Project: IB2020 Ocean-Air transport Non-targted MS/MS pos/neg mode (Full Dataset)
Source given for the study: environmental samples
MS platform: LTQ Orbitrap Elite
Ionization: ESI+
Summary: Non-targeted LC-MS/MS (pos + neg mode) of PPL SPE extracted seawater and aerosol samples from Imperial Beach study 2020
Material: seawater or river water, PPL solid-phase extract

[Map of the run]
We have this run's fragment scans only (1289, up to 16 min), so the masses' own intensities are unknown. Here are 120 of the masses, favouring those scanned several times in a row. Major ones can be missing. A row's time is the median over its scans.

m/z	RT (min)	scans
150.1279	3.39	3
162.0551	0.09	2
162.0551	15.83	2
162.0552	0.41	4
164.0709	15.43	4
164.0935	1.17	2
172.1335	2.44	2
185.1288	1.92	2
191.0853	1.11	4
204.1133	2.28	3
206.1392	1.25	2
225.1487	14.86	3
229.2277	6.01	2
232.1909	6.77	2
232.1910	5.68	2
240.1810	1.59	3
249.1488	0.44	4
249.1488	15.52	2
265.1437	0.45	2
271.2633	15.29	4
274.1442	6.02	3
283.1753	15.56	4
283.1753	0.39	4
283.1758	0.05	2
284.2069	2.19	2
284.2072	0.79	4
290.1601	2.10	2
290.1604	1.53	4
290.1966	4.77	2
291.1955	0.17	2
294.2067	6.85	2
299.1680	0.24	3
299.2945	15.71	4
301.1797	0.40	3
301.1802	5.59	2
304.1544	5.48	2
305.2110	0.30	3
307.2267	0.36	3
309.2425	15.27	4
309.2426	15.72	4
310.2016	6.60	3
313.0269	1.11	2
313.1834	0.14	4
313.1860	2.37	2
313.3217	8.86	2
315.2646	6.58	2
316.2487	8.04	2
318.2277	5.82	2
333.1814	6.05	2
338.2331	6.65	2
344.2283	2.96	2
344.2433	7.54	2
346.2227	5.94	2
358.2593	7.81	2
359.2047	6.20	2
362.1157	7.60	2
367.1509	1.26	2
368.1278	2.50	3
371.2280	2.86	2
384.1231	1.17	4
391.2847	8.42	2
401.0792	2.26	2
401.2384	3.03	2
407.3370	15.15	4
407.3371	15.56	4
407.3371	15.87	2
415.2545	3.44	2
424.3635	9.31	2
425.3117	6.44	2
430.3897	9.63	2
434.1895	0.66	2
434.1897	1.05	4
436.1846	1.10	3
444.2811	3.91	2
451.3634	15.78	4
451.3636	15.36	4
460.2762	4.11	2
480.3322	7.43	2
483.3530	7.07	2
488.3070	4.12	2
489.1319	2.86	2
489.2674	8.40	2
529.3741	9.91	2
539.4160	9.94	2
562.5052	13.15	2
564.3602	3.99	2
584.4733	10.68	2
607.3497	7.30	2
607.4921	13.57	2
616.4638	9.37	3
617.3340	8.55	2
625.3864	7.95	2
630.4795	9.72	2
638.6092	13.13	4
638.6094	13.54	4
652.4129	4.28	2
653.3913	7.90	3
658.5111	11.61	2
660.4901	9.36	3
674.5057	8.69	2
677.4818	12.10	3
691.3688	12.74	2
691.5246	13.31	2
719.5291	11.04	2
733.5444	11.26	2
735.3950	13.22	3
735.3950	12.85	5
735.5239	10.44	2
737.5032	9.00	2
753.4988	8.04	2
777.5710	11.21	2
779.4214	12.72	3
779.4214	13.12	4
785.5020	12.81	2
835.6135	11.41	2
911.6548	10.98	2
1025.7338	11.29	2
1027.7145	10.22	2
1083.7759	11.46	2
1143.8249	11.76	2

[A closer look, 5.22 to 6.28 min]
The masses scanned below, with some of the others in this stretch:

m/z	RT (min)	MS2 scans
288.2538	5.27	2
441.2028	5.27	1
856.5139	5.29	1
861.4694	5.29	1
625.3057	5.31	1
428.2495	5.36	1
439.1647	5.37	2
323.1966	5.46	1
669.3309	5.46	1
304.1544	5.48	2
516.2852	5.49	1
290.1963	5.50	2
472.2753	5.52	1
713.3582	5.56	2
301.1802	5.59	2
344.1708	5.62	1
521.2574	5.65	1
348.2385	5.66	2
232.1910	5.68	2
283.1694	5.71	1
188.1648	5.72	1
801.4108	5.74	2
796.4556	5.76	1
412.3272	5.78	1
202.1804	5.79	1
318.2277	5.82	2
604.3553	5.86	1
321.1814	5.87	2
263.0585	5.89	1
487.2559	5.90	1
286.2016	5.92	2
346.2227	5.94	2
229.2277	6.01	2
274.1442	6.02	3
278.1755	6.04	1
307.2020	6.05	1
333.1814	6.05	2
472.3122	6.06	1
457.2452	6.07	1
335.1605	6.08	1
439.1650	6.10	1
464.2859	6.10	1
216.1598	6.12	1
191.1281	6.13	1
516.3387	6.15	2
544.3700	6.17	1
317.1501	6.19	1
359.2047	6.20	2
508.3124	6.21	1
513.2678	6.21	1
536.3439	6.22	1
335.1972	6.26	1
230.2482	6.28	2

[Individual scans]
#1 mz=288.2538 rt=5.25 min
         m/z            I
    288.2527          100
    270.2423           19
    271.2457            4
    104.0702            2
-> Likely formula C16H33NO3 ([M+H]+, ion C16H34NO3+). Confidence 0.85.
Ranked candidates for C16H33NO3 [M+H]+:
- carboxymethyl-(2-hydroxydodecyl)-dimethylazanium, CCCCCCCCCCC(O)C[N+](C)(C)CC(=O)[O-]: 0.14
- 3-[2-hydroxydodecyl(methyl)amino]propanoic acid, CCCCCCCCCCC(O)CN(C)CCC(=O)O: 0.06
- none of these: 0.80
Peak formulas, by exact mass:
- 288.2527 C16H34NO3+ (precursor)
- 270.2423 C16H32NO2+ (H2O lost)
- 104.0702 C4H10NO2+

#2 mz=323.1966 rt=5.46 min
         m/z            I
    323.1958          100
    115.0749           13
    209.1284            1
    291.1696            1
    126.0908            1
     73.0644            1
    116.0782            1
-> Likely formula C17H26N2O4 ([M+H]+, ion C17H27N2O4+). Confidence 0.70.
Peak formulas, by exact mass:
- 323.1958 C17H27N2O4+ (precursor)
- 291.1696 C16H23N2O3+ (CH4O lost)
- 209.1284 C11H17N2O2+
- 126.0908 C7H12NO+
- 115.0749 C6H11O2+
- 73.0644 C4H9O+

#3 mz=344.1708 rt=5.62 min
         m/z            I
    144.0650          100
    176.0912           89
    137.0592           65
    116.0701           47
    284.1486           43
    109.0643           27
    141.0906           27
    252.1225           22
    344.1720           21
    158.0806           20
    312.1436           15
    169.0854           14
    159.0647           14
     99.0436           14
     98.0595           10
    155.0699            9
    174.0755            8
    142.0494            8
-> Ion formula C16H26NO7+; adduct and structure open. Confidence 0.98.
Peak formulas, by exact mass:
- 344.1720 C16H26NO7+ (precursor)
- 312.1436 C15H22NO6+ (CH4O lost)
- 284.1486 C14H22NO5+ (C2H4O2 lost)
- 252.1225 C13H18NO4+ (C3H8O3 lost)
- 176.0912 C7H14NO4+
- 174.0755 C7H12NO4+
- 169.0854 C9H13O3+
- 159.0647 C7H11O4+
- 158.0806 C7H12NO3+
- 155.0699 C8H11O3+
- 144.0650 C6H10NO3+
- 142.0494 C6H8NO3+
- 141.0906 C8H13O2+
- 137.0592 C8H9O2+
- 116.0701 C5H10NO2+
- 109.0643 C7H9O+
- 99.0436 C5H7O2+
- 98.0595 C5H8NO+

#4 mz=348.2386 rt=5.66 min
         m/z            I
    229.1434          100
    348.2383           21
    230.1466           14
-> Best ion formula, uncertain: C17H34NO6+. Confidence 0.67.
Peak formulas, by exact mass:
- 348.2383 C17H34NO6+ (precursor)
- 229.1434 C12H21O4+

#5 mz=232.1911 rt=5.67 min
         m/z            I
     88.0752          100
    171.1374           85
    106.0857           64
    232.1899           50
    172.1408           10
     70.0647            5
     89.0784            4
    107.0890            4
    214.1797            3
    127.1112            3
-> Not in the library, but it fragments like Lauryl diethanolamide (CCCCCCCCCCCC(=O)N(CCO)CCO) offset by -56.0626 = -C4H8. Formula C12H25NO3, [M+H]+. Reads as C4H8 fewer (shorter chain). The link is tentative.
Peak formulas, by exact mass:
- 232.1899 C12H26NO3+ (precursor)
- 214.1797 C12H24NO2+ (H2O lost)
- 171.1374 C10H19O2+ (C2H7NO lost)
- 127.1112 C8H15O+
- 106.0857 C4H12NO2+
- 88.0752 C4H10NO+
- 70.0647 C4H8N+

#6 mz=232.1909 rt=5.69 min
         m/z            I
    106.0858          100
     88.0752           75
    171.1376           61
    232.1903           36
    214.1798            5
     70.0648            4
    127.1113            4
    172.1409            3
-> [M+H]+ of C12H25NO3, probably N,N-bis(2-hydroxyethyl)octanamide, CCCCCCCC(=O)N(CCO)CCO. Confidence 0.78. Likely class: Fatty Acyls.
Ranked candidates for C12H25NO3 [M+H]+:
- N,N-bis(2-hydroxyethyl)octanamide, CCCCCCCC(=O)N(CCO)CCO: 0.78
- none of these: 0.22
Peak formulas, by exact mass:
- 232.1903 C12H26NO3+ (precursor)
- 214.1798 C12H24NO2+ (H2O lost)
- 171.1376 C10H19O2+ (C2H7NO lost)
- 106.0858 C4H12NO2+
- 88.0752 C4H10NO+

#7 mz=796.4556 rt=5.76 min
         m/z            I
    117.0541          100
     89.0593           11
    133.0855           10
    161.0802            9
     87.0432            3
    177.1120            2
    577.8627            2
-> Likely formula C34H66O19 ([M+NH4]+, ion C34H70NO19+). Confidence 0.95.
Ranked candidates for C34H66O19 [M+NH4]+:
- COC(=O)COCCOCCOCCOCCOCCOCCOCCOCCOCCOCCOCCOCCOCCOCCOCC(=O)OC: 0.49
- O=C(O)CCOCCOCCOCCOCCOCCOCCOCCOCCOCCOCCOCCOCCOCCOCCOCCC(=O)O: 0.13
- none of these: 0.38
Peak formulas, by exact mass:
- 161.0802 C7H13O4+
- 133.0855 C6H13O3+
- 117.0541 C5H9O3+
- 89.0593 C4H9O2+

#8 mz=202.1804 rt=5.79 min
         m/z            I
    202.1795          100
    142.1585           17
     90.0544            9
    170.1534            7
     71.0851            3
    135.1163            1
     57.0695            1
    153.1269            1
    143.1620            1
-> Likely formula C11H23NO2 ([M+H]+, ion C11H24NO2+). Confidence 0.96. Likely class: Carboxylic acids and derivatives.
Ranked candidates for C11H23NO2 [M+H]+:
- CCCCCC(CC)NC(C)C(=O)O: 0.05
- 3-(octylamino)propanoic acid, CCCCCCCCNCCC(=O)O: 0.04
- 2-methoxy-N-octylacetamide, CCCCCCCCNC(=O)COC: 0.03
- none of these: 0.88
Peak formulas, by exact mass:
- 202.1795 C11H24NO2+ (precursor)
- 170.1534 C10H20NO+ (CH4O lost)
- 153.1269 C10H17O+
- 142.1585 C9H20N+ (C2H4O2 lost)
- 135.1163 C10H15+
- 90.0544 C3H8NO2+
- 71.0851 C5H11+
- 57.0695 C4H9+

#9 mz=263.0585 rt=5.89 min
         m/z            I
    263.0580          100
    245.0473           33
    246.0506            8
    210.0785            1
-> Clonixin, Cc1c(Cl)cccc1Nc1ncccc1C(=O)O; C13H11ClN2O2, [M+H]+. No standard was run. Confidence 0.94.
Ranked candidates for C13H11ClN2O2 [M+H]+:
- Clonixin, Cc1c(Cl)cccc1Nc1ncccc1C(=O)O: 0.94
- none of these: 0.06
Peak formulas, by exact mass:
- 263.0580 C13H12ClN2O2+ (precursor)
- 245.0473 C13H10ClN2O+ (H2O lost)

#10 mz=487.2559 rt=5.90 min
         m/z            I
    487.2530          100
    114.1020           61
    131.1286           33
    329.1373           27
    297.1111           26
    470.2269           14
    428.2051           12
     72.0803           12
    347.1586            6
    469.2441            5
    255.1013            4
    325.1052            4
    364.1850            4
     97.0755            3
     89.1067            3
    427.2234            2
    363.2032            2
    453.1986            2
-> Likely formula C25H34N4O6 ([M+H]+, ion C25H35N4O6+). Confidence 0.86.
Peak formulas, by exact mass:
- 487.2530 C25H35N4O6+ (precursor)
- 470.2269 C25H32N3O6+ (NH3 lost)
- 469.2441 C25H33N4O5+ (H2O lost)
- 428.2051 C24H30NO6+ (CH5N3 lost)
- 364.1850 C18H26N3O5+
- 347.1586 C18H23N2O5+
- 329.1373 C19H21O5+
- 325.1052 C19H17O5+
- 297.1111 C18H17O4+
- 255.1013 C16H15O3+
- 131.1286 C5H15N4+
- 114.1020 C5H12N3+
- 97.0755 C5H9N2+
- 89.1067 C4H13N2+
- 72.0803 C4H10N+

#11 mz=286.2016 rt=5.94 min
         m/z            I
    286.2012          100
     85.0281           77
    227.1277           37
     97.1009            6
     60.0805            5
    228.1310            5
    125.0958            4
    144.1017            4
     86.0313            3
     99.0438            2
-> Ion formula C15H28NO4+; adduct and structure open. Confidence 1.00.
Peak formulas, by exact mass:
- 286.2012 C15H28NO4+ (precursor)
- 227.1277 C12H19O4+ (C3H9N lost)
- 144.1017 C7H14NO2+
- 125.0958 C8H13O+
- 97.1009 C7H13+
- 85.0281 C4H5O2+
- 60.0805 C3H10N+

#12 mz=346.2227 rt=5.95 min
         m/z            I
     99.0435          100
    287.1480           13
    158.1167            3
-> Ion formula C17H32NO6+; adduct and structure open. Confidence 0.98.
Peak formulas, by exact mass:
- 287.1480 C14H23O6+ (C3H9N lost)
- 99.0435 C5H7O2+

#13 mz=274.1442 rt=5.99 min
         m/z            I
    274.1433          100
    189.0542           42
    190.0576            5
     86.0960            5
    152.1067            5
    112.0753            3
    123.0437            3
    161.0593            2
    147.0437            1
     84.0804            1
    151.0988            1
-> Tentatively O=C(C=CC=Cc1ccc(O)c(O)c1)N1CCCCC1 (C16H19NO3, [M+H]+). Confidence 0.66. Likely class: Piperidines.
Ranked candidates for C16H19NO3 [M+H]+:
- O=C(C=CC=Cc1ccc(O)c(O)c1)N1CCCCC1: 0.66
- none of these: 0.34
Peak formulas, by exact mass:
- 274.1433 C16H20NO3+ (precursor)
- 189.0542 C11H9O3+ (C5H11N lost)
- 152.1067 C9H14NO+
- 123.0437 C7H7O2+
- 112.0753 C6H10NO+
- 86.0960 C5H12N+

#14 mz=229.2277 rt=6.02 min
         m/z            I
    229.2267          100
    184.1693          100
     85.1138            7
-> Likely formula C13H28N2O ([M+H]+, ion C13H29N2O+). This scan alone may not settle the call. Confidence 0.86.
Ranked candidates for C13H28N2O [M+H]+:
- N-[3-(dimethylamino)propyl]octanamide, CCCCCCCC(=O)NCCCN(C)C: 0.07
- N-[2-(dimethylamino)ethyl]nonanamide, CCCCCCCCC(=O)NCCN(C)C: 0.04
- none of these: 0.89
Peak formulas, by exact mass:
- 229.2267 C13H29N2O+ (precursor)
- 184.1693 C11H22NO+ (C2H7N lost)

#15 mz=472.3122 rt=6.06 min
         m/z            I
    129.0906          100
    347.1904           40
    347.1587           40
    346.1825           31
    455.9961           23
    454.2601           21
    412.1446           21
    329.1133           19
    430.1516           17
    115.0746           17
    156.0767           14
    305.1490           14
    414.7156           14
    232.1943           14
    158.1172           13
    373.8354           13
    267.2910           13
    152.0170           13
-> Ion formula C21H46NO10+; adduct and structure open. This scan alone may not settle the call.

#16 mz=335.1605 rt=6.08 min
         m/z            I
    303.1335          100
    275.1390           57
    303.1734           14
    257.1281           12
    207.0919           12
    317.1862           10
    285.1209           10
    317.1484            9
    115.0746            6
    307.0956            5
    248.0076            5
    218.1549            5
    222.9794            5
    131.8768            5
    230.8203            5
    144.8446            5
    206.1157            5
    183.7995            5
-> Likely formula C17H22N2O5 ([M+H]+, ion C17H23N2O5+). Confidence 0.85.
Peak formulas, by exact mass:
- 317.1484 C17H21N2O4+ (H2O lost)
- 303.1335 C16H19N2O4+ (CH4O lost)
- 257.1281 C15H17N2O2+ (C2H6O3 lost)
- 207.0919 C14H11N2+
- 115.0746 C6H11O2+

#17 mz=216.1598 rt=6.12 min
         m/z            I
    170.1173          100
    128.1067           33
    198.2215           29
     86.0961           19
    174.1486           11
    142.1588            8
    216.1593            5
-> Ethyl 3-(N-butylacetamido)propionate, CCCCN(CCC(=O)OCC)C(C)=O; C11H21NO3, [M+H]+. No standard was run. Confidence 0.93.
Ranked candidates for C11H21NO3 [M+H]+:
- Ethyl 3-(N-butylacetamido)propionate, CCCCN(CCC(=O)OCC)C(C)=O: 0.93
- none of these: 0.07
Peak formulas, by exact mass:
- 216.1593 C11H22NO3+ (precursor)
- 174.1486 C9H20NO2+ (C2H2O lost)
- 170.1173 C9H16NO2+ (C2H6O lost)
- 142.1588 C9H20N+ (C2H2O3 lost)
- 128.1067 C7H14NO+ (C4H8O2 lost)
- 86.0961 C5H12N+

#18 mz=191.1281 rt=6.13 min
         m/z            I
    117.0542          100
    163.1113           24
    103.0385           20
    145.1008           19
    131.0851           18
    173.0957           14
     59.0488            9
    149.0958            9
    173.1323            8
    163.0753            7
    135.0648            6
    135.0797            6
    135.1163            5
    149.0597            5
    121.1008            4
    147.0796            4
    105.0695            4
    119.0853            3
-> Ion formula C9H19O4+; adduct and structure open. This ion alone may not settle the call. Confidence 0.91.
Peak formulas, by exact mass:
- 135.0648 C5H11O4+ (C4H8 lost)
- 117.0542 C5H9O3+ (C4H10O lost)
- 103.0385 C4H7O3+ (C5H12O lost)
- 59.0488 C3H7O+

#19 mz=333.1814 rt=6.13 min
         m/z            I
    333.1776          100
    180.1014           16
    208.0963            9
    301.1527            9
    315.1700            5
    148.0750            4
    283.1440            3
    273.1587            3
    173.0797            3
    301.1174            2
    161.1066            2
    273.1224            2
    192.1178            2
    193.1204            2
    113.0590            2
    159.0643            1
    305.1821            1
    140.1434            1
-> Ion formula C18H25N2O4+; adduct and structure open. Confidence 0.98.
Peak formulas, by exact mass:
- 333.1776 C18H25N2O4+ (precursor)
- 315.1700 C18H23N2O3+ (H2O lost)
- 301.1527 C17H21N2O3+ (CH4O lost)
- 283.1440 C17H19N2O2+
- 273.1587 C16H21N2O2+ (C2H4O2 lost)
- 273.1224 C15H17N2O3+ (C3H8O lost)
- 208.0963 C11H14NO3+
- 180.1014 C10H14NO2+
- 173.0797 C8H13O4+
- 161.1066 C10H13N2+
- 159.0643 C7H11O4+
- 148.0750 C9H10NO+
- 140.1434 C9H18N+
- 113.0590 C6H9O2+

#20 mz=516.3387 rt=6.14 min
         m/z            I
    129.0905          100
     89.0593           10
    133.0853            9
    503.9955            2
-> Likely formula C23H46O11 ([M+NH4]+, ion C23H50NO11+). Confidence 0.97.
Peak formulas, by exact mass:
- 133.0853 C6H13O3+
- 129.0905 C7H13O2+
- 89.0593 C4H9O2+

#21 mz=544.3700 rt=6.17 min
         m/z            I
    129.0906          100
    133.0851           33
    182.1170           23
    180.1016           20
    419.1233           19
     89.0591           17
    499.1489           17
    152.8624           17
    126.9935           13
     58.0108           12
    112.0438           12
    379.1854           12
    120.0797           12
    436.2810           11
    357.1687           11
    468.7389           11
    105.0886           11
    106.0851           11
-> Ion formula C25H54NO11+; adduct and structure open. This scan alone may not settle the call. Confidence 0.96.
Peak formulas, by exact mass:
- 182.1170 C10H16NO2+
- 180.1016 C10H14NO2+
- 133.0851 C6H13O3+
- 129.0906 C7H13O2+
- 89.0591 C4H9O2+

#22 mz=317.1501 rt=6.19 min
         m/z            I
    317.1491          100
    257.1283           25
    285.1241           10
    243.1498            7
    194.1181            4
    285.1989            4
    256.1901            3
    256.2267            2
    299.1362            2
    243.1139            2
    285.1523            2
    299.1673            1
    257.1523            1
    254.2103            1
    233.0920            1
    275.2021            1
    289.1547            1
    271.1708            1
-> Best ion formula, uncertain: C17H21N2O4+.

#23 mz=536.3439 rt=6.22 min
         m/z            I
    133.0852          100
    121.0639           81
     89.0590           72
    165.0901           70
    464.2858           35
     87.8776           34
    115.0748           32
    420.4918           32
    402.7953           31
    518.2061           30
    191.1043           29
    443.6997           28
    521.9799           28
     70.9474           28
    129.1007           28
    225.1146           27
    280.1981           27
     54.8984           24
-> Fragments with one fitting formula: 133.0852 C6H13O3+, 121.0639 C8H9O+, 115.0748 C6H11O2+, 89.0590 C4H9O2+. No confident formula. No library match.

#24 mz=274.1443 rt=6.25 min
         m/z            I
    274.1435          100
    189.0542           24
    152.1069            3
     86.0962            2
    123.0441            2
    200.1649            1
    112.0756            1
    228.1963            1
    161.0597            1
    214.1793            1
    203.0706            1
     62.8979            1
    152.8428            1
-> Tentatively O=C(C=CC=Cc1ccc(O)c(O)c1)N1CCCCC1 (C16H19NO3, [M+H]+). Confidence 0.63.
Ranked candidates for C16H19NO3 [M+H]+:
- O=C(C=CC=Cc1ccc(O)c(O)c1)N1CCCCC1: 0.63
- none of these: 0.37
Peak formulas, by exact mass:
- 274.1435 C16H20NO3+ (precursor)
- 189.0542 C11H9O3+ (C5H11N lost)
- 152.1069 C9H14NO+
- 123.0441 C7H7O2+
- 112.0756 C6H10NO+
- 86.0962 C5H12N+

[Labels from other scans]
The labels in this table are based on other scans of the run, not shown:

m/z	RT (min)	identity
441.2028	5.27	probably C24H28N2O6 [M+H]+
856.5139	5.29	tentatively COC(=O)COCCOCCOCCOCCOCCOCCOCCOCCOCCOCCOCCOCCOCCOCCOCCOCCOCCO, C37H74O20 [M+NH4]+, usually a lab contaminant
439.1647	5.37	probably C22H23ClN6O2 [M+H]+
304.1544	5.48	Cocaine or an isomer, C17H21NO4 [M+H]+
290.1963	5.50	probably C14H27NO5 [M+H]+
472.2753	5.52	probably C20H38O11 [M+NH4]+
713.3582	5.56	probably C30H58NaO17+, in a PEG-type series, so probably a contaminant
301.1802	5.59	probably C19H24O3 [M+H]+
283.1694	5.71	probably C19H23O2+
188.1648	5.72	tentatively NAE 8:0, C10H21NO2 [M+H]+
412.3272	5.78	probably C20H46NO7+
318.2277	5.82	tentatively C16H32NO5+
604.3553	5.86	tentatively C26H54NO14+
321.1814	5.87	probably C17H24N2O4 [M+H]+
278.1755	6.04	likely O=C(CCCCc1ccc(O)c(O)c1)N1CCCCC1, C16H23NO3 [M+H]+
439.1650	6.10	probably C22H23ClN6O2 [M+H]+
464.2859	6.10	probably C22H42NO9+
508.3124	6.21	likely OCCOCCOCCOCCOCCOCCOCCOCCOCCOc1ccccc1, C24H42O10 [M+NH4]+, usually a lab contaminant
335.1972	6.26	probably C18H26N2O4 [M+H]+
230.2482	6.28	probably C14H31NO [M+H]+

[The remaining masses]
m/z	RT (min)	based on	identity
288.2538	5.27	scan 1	probably C16H33NO3 [M+H]+
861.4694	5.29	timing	probably [M+Na]+ of the molecule that gives 856.5139 (C37H74O20), usually a lab contaminant
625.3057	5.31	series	probably a PEG-type polymer or detergent, one of a series with steps of C2H4O
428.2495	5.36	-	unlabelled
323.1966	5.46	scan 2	probably C17H26N2O4 [M+H]+
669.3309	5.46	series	probably a PEG-type polymer or detergent, one of a series with steps of C2H4O
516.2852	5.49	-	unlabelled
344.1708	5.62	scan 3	C16H26NO7+
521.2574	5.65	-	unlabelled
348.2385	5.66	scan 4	tentatively C17H34NO6+
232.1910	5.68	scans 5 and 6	likely N,N-bis(2-hydroxyethyl)octanamide, C12H25NO3 [M+H]+, usually a lab contaminant
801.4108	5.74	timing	probably [M+Na]+ of the molecule that gives 796.4556 (C34H66O19)
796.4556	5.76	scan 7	probably C34H66O19 [M+NH4]+
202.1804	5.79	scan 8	probably C11H23NO2 [M+H]+
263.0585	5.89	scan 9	Clonixin, C13H11ClN2O2 [M+H]+
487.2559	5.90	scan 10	probably C25H34N4O6 [M+H]+
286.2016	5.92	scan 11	C15H28NO4+
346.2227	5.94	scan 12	C17H32NO6+
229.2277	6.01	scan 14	probably C13H28N2O [M+H]+
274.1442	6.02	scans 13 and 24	tentatively O=C(C=CC=Cc1ccc(O)c(O)c1)N1CCCCC1, C16H19NO3 [M+H]+
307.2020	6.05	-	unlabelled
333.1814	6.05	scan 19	C18H25N2O4+
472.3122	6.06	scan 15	probably C21H46NO10+
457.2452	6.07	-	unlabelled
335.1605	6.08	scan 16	probably C17H22N2O5 [M+H]+
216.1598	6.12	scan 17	Ethyl 3-(N-butylacetamido)propionate, C11H21NO3 [M+H]+
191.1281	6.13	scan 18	probably C9H19O4+
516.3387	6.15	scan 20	probably C23H46O11 [M+NH4]+
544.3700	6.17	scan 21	probably C25H54NO11+
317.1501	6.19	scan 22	tentatively C17H21N2O4+
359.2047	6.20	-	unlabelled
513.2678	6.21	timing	probably [M+Na]+ of the molecule that gives 508.3124 (likely OCCOCCOCCOCCOCCOCCOCCOCCOCCOc1ccccc1), usually a lab contaminant
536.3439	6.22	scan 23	unlabelled

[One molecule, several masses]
- At 5.29 min, 2 masses probably come from one molecule, tentatively COC(=O)COCCOCCOCCOCCOCCOCCOCCOCCOCCOCCOCCOCCOCCOCCOCCOCCOCCO (C37H74O20), usually a lab contaminant: 856.5139 [M+NH4]+ and 861.4694 [M+Na]+.
- At 5.76 min, 2 masses probably come from one molecule, C34H66O19: 796.4556 [M+NH4]+ and 801.4108 [M+Na]+.
- At 6.21 min, 2 masses probably come from one molecule, likely OCCOCCOCCOCCOCCOCCOCCOCCOCCOc1ccccc1 (C24H42O10), usually a lab contaminant: 508.3124 [M+NH4]+ and 513.2678 [M+Na]+.